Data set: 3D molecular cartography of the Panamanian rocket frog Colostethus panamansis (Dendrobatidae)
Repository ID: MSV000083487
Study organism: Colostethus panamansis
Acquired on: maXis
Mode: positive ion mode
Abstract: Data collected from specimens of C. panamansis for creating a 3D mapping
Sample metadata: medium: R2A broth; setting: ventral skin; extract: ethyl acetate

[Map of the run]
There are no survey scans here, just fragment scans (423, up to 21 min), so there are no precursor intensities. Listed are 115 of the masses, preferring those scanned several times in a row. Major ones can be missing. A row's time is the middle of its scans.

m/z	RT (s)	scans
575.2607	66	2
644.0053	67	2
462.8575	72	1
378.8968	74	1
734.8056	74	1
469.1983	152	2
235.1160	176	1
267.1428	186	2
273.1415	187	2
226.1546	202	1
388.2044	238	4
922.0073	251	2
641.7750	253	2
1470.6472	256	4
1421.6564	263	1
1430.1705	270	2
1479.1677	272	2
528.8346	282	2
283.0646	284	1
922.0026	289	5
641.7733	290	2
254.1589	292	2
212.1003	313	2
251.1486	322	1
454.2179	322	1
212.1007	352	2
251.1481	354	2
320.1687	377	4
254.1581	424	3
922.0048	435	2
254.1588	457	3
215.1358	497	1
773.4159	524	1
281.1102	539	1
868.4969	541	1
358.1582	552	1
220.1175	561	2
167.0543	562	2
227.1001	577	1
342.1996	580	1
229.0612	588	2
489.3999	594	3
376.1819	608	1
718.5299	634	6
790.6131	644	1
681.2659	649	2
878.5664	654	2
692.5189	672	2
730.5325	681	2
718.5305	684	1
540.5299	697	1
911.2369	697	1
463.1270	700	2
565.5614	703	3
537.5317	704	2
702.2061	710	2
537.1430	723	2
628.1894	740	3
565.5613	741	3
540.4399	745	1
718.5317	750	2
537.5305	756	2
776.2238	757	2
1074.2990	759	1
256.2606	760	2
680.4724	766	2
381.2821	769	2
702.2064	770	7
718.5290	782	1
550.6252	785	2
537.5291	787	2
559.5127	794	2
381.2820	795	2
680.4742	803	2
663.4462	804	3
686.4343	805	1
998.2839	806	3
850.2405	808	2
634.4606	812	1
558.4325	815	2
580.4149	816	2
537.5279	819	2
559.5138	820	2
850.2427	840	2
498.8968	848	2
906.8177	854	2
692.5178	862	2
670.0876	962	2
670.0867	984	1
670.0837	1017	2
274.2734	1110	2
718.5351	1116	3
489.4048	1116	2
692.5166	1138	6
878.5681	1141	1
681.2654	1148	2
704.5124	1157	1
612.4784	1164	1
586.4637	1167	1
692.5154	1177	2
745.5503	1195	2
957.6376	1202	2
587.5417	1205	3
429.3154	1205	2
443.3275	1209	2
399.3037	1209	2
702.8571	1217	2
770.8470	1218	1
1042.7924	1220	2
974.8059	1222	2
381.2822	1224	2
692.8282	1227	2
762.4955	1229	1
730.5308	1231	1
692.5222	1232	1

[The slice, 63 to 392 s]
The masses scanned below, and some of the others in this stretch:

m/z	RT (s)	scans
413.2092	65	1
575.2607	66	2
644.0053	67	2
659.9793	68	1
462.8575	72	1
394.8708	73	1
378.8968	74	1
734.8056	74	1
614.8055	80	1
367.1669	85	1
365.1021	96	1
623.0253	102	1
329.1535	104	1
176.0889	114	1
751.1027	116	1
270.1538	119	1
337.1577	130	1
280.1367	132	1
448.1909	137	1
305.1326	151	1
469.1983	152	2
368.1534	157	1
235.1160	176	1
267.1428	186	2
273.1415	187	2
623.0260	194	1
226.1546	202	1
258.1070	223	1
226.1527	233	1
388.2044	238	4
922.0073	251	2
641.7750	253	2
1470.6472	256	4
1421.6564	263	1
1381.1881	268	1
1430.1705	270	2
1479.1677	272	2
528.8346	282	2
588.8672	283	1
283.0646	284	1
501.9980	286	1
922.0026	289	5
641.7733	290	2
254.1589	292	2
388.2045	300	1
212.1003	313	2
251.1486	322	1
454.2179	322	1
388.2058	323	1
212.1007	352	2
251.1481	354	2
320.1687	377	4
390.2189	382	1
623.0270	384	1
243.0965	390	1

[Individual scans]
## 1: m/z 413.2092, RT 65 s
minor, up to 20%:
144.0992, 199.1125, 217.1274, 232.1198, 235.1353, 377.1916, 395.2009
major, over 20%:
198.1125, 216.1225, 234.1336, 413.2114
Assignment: C16H33N2O10+; most likely C16H32N2O10 as [M+H]+. No structure assigned. Estimated probability 0.94.
Chance of each structure for C16H32N2O10 [M+H]+:
O=C(CNCCCCNCC(=O)C(O)C(O)C(O)CO)C(O)C(O)C(O)CO (in silico) (0.06)
OC1COC(O)(CNCCCCNCC2(O)OCC(O)C(O)C2O)C(O)C1O (in silico) (0.05)
other (0.89)
Peaks:
413.2114: C16H33N2O10+ (precursor)
395.2009: C16H31N2O9+ (loss of H2O)
377.1916: C16H29N2O8+ (loss of 2 H2O)
234.1336: C10H20NO5+
232.1198: C10H18NO5+
216.1225: C10H18NO4+
199.1125: C14H15O+
198.1125: C10H16NO3+

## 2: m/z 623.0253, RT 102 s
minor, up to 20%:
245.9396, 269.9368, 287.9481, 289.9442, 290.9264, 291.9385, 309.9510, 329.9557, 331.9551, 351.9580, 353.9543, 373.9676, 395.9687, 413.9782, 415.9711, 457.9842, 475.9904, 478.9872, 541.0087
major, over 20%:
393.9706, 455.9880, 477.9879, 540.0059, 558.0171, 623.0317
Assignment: Reads as inorganic or metal-containing ion. Estimated probability 0.80.

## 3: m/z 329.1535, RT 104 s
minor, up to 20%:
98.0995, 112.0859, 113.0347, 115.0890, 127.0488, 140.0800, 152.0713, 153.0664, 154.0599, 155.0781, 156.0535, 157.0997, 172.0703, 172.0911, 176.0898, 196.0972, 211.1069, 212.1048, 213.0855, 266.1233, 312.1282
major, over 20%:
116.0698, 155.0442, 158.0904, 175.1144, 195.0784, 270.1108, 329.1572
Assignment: Mass differences fit NH3 to 312.1282. By mass alone: 116.0698 C5H10NO2+. Formula: undetermined. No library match.

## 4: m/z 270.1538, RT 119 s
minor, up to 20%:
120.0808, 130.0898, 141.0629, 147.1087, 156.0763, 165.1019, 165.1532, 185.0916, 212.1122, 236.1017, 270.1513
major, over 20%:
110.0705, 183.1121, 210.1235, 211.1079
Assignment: Ion formula probably C11H20N5O3+. Estimated probability 0.73.
Peaks:
211.1079: C10H15N2O3+ (loss of CH5N3)
210.1235: C10H16N3O2+ (loss of CH4N2O)
185.0916: C8H13N2O3+ (loss of C3H7N3)
183.1121: C9H15N2O2+ (loss of C2H5N3O)
165.1019: C9H13N2O+
156.0763: C6H10N3O2+
120.0808: C8H10N+
110.0705: C5H8N3+

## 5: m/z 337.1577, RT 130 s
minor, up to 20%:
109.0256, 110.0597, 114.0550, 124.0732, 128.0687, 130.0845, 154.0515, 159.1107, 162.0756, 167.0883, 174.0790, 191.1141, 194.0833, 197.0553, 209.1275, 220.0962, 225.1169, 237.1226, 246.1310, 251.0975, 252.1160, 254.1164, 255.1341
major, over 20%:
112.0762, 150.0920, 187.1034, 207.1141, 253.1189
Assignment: Formula: undetermined. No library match.

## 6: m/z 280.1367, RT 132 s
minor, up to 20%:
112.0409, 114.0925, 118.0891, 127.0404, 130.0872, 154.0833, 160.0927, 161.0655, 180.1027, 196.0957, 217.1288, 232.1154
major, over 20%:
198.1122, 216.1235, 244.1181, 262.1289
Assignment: C11H22NO7+; most likely C11H21NO7 as [M+H]+. No structure assigned. Estimated probability 0.94. Likely class: Carboxylic acids and derivatives.
Chance of each structure for C11H21NO7 [M+H]+:
CC(C)C(NCC(=O)C(O)C(O)C(O)CO)C(=O)O (0.22)
N-(1-Deoxy-1-fructosyl)valine, CC(C)C(NCC1(O)OC(CO)C(O)C1O)C(=O)O (0.20)
N-(1-deoxy-fructopyranos-1-yl)-valine betaine, CC(C)C(NCC1(O)OCC(O)C(O)C1O)C(=O)O (0.19)
CC(C)C(NC(C=O)C(O)C(O)C(O)CO)C(=O)O (0.08)
other (0.31)
Peaks:
262.1289: C11H20NO6+ (loss of H2O)
244.1181: C11H18NO5+ (loss of 2 H2O)
232.1154: C10H18NO5+ (loss of CH4O2)
216.1235: C10H18NO4+ (loss of CH2O2 + H2O)
198.1122: C10H16NO3+
196.0957: C10H14NO3+
180.1027: C10H14NO2+
130.0872: C6H12NO2+
127.0404: C6H7O3+
114.0925: C6H12NO+
112.0409: C5H6NO2+

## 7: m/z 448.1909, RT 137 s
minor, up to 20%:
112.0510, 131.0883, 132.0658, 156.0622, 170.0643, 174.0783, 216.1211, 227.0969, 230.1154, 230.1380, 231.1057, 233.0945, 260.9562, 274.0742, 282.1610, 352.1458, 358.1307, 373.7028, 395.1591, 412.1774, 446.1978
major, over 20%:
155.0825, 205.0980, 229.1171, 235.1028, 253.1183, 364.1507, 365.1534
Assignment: Formula candidates: C22H30N3O5S+ 0.13. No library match.

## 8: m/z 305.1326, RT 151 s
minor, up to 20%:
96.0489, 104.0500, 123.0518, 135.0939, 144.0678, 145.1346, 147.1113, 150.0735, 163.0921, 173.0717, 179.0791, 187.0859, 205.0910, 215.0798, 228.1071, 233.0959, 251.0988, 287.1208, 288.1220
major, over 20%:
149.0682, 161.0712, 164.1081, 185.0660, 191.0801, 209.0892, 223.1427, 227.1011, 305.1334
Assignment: Mass differences fit H2O to 287.1208, 3 H2O to 251.0988. By mass alone: 147.1113 C6H15N2O2+. Formula: undetermined. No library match.

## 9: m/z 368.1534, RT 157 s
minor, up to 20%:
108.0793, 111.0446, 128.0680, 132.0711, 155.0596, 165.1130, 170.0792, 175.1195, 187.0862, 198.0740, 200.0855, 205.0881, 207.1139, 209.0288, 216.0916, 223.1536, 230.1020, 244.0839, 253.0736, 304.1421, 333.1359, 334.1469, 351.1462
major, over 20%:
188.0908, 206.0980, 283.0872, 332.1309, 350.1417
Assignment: Mass differences fit H2O to 350.1417, 2 H2O to 332.1309, C6H10O5 to 206.0980, C6H12O6 to 188.0908. Formula: undetermined. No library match.

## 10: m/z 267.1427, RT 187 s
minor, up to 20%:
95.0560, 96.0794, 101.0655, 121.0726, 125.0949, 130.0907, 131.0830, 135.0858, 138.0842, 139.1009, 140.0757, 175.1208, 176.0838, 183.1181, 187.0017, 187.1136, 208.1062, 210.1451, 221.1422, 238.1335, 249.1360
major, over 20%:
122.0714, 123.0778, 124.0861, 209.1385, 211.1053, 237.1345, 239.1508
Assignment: Formula candidates: C12H19N4O3+ 0.33. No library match.

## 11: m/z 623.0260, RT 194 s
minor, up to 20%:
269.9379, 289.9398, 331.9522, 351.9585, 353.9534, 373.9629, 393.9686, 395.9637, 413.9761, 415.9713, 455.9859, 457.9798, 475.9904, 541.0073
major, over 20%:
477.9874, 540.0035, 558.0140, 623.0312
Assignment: Reads as inorganic or metal-containing ion. Estimated probability 0.80.

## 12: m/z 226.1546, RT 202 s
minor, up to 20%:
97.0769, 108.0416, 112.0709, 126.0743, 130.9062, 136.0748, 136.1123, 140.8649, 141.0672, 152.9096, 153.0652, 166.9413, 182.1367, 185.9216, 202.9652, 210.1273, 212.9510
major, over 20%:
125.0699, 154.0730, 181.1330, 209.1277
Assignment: C11H20N3O2+; most likely C11H19N3O2 as [M+H]+. No structure assigned. Estimated probability 0.87. Likely class: Carboxylic acids and derivatives.
Chance of each structure for C11H19N3O2 [M+H]+:
NCCCCC1NC(=O)C2CCCN2C1=O (0.37)
other (0.63)
Peaks:
209.1277: C11H17N2O2+ (loss of NH3)
181.1330: C10H17N2O+ (loss of CH3NO)
153.0652: C7H9N2O2+ (loss of C4H11N)
141.0672: C6H9N2O2+ (loss of C5H11N)
136.1123: C9H14N+ (loss of C2H6N2O2)
136.0748: C8H10NO+ (loss of C3H10N2O)
125.0699: C6H9N2O+
97.0769: C5H9N2+

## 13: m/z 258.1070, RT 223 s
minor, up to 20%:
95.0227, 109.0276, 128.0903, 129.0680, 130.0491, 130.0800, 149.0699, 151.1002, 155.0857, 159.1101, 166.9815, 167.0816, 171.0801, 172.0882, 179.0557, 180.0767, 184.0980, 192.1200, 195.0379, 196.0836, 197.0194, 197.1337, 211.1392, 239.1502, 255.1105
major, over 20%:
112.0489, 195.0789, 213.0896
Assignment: Mass differences fit C6H10O4 to 112.0489. By mass alone: 112.0489 C4H6N3O+. Formula: undetermined. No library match.

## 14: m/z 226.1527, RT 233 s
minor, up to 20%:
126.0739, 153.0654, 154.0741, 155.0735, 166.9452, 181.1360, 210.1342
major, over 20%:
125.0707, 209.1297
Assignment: C11H20N3O2+; most likely C11H19N3O2 as [M+H]+. No structure assigned. Estimated probability 0.89.
Chance of each structure for C11H19N3O2 [M+H]+:
NCCCCC1NC(=O)C2CCCN2C1=O (0.22)
other (0.78)
Peaks:
209.1297: C11H17N2O2+ (loss of NH3)
153.0654: C7H9N2O2+ (loss of C4H11N)
125.0707: C6H9N2O+

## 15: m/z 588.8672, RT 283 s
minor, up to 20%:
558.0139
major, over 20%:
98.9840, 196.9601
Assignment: Reads as inorganic or metal-containing ion. Estimated probability 0.80.

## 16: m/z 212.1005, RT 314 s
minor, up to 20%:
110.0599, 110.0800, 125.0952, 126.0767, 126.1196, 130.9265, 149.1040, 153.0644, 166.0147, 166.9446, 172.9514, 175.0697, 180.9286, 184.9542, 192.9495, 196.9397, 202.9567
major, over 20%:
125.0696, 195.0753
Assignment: Mass differences fit NH3 to 195.0753. Formula candidates: C7H15N3NaO3+ 0.23. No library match.

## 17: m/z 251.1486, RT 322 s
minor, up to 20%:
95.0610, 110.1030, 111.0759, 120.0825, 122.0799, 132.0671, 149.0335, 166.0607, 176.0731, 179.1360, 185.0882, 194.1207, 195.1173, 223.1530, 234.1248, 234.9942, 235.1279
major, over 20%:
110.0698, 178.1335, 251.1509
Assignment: Ion formula C12H19N4O2+; adduct and structure open. Estimated probability 1.00. Likely class: Carboxylic acids and derivatives.
Peaks:
251.1509: C12H19N4O2+ (precursor)
234.1248: C12H16N3O2+ (loss of NH3)
223.1530: C11H19N4O+ (loss of CO)
178.1335: C10H16N3+ (loss of C2H3NO2)
166.0607: C7H8N3O2+ (loss of C5H11N)
149.0335: C7H5N2O2+
120.0825: C8H10N+
110.0698: C5H8N3+
95.0610: C5H7N2+

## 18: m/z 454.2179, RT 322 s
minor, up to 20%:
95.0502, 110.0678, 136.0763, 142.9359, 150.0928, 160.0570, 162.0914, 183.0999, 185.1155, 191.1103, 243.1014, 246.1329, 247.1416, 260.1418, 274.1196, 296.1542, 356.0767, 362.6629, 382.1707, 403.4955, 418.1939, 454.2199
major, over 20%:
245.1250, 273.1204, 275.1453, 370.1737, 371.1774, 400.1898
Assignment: Mass differences fit 2 H2O to 418.1939. Formula candidates: C25H32N3O3S+ 0.09. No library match.

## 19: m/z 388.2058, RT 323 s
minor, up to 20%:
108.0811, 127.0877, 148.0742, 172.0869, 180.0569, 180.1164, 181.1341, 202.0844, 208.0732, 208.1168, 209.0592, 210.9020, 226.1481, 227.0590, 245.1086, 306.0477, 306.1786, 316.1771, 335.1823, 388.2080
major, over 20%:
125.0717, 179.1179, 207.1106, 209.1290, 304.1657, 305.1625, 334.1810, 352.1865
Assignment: Mass differences fit 2 H2O to 352.1865. Formula candidates: C17H30N3O7+ 0.14. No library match.

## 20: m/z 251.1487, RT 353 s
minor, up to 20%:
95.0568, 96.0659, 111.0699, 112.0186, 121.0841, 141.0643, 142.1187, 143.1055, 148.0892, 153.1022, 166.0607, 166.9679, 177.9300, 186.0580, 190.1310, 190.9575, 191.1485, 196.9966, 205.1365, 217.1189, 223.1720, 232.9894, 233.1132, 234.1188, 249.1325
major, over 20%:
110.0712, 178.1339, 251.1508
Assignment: Ion formula C12H19N4O2+; adduct and structure open. This scan alone may not settle the call. Estimated probability 0.97.
Peaks:
251.1508: C12H19N4O2+ (precursor)
178.1339: C10H16N3+ (loss of C2H3NO2)
166.0607: C7H8N3O2+ (loss of C5H11N)
153.1022: C8H13N2O+ (loss of C4H6N2O)
141.0643: C6H9N2O2+
110.0712: C5H8N3+

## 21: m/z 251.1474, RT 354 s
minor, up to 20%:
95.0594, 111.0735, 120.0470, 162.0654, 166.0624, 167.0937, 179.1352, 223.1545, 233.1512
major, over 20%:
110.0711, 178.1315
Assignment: Ion formula C12H19N4O2+; adduct and structure open. Estimated probability 1.00. Likely class: Carboxylic acids and derivatives.
Peaks:
223.1545: C11H19N4O+ (loss of CO)
167.0937: C7H11N4O+ (loss of C5H8O)
166.0624: C7H8N3O2+ (loss of C5H11N)
162.0654: C8H8N3O+ (loss of C4H11NO)
110.0711: C5H8N3+
95.0594: C5H7N2+

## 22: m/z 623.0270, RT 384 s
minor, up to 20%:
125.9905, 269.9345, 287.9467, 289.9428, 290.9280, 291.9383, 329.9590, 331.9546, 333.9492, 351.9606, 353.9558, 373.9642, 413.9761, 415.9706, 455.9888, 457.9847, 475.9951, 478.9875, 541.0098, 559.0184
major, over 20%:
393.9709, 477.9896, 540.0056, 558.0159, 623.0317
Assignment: Reads as inorganic or metal-containing ion. Estimated probability 0.80.

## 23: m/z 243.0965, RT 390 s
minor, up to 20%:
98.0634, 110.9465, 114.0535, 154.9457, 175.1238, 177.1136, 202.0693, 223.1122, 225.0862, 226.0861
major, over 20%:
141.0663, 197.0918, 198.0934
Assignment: C10H15N2O5+; most likely C10H14N2O5 as [M+H]+. No structure assigned. Estimated probability 0.93.
Chance of each structure for C10H14N2O5 [M+H]+:
O=C(O)CCC1NC(=O)C2CC(O)CN2C1=O (in silico) (0.13)
O=C(O)C(O)CC1NC(=O)C2CCCN2C1=O (in silico) (0.03)
other (0.84)
Peaks:
225.0862: C10H13N2O4+ (loss of H2O)
202.0693: C8H12NO5+ (loss of C2H3N)
197.0918: C9H13N2O3+ (loss of CH2O2)
141.0663: C6H9N2O2+
114.0535: C5H8NO2+

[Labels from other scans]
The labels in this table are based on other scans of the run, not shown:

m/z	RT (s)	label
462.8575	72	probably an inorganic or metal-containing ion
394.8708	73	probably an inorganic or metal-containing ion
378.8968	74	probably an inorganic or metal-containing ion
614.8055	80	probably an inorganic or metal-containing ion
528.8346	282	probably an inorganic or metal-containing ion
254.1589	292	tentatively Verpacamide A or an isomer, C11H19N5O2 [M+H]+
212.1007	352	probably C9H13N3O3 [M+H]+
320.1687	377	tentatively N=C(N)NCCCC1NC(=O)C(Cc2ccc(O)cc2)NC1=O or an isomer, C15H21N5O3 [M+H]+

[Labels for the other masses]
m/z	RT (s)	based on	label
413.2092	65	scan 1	probably C16H32N2O10 [M+H]+
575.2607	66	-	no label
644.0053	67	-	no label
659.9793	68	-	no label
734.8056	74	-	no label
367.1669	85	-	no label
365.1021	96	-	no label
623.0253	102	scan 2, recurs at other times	probably an inorganic or metal-containing ion (perhaps background, or a peak's tail)
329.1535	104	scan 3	no label
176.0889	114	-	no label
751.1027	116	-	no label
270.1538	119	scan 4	tentatively C11H20N5O3+
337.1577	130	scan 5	no label
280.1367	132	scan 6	probably C11H21NO7 [M+H]+
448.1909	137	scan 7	no label
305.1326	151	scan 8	no label
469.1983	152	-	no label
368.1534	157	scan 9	no label
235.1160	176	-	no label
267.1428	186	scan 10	no label
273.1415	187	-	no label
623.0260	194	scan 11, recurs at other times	probably an inorganic or metal-containing ion (perhaps background, or a peak's tail)
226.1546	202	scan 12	probably C11H19N3O2 [M+H]+
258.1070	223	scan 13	no label
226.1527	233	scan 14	probably C11H19N3O2 [M+H]+
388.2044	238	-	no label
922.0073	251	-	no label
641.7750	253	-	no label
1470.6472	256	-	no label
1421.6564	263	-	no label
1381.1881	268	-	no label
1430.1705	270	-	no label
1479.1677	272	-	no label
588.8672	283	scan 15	probably an inorganic or metal-containing ion
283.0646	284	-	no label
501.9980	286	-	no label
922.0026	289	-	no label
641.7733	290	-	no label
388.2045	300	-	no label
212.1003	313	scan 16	no label
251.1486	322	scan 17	C12H19N4O2+
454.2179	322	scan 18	no label
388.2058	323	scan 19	no label
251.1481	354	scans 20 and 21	probably C12H19N4O2+
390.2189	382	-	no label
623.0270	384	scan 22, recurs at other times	probably an inorganic or metal-containing ion (perhaps background, or a peak's tail)
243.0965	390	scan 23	probably C10H14N2O5 [M+H]+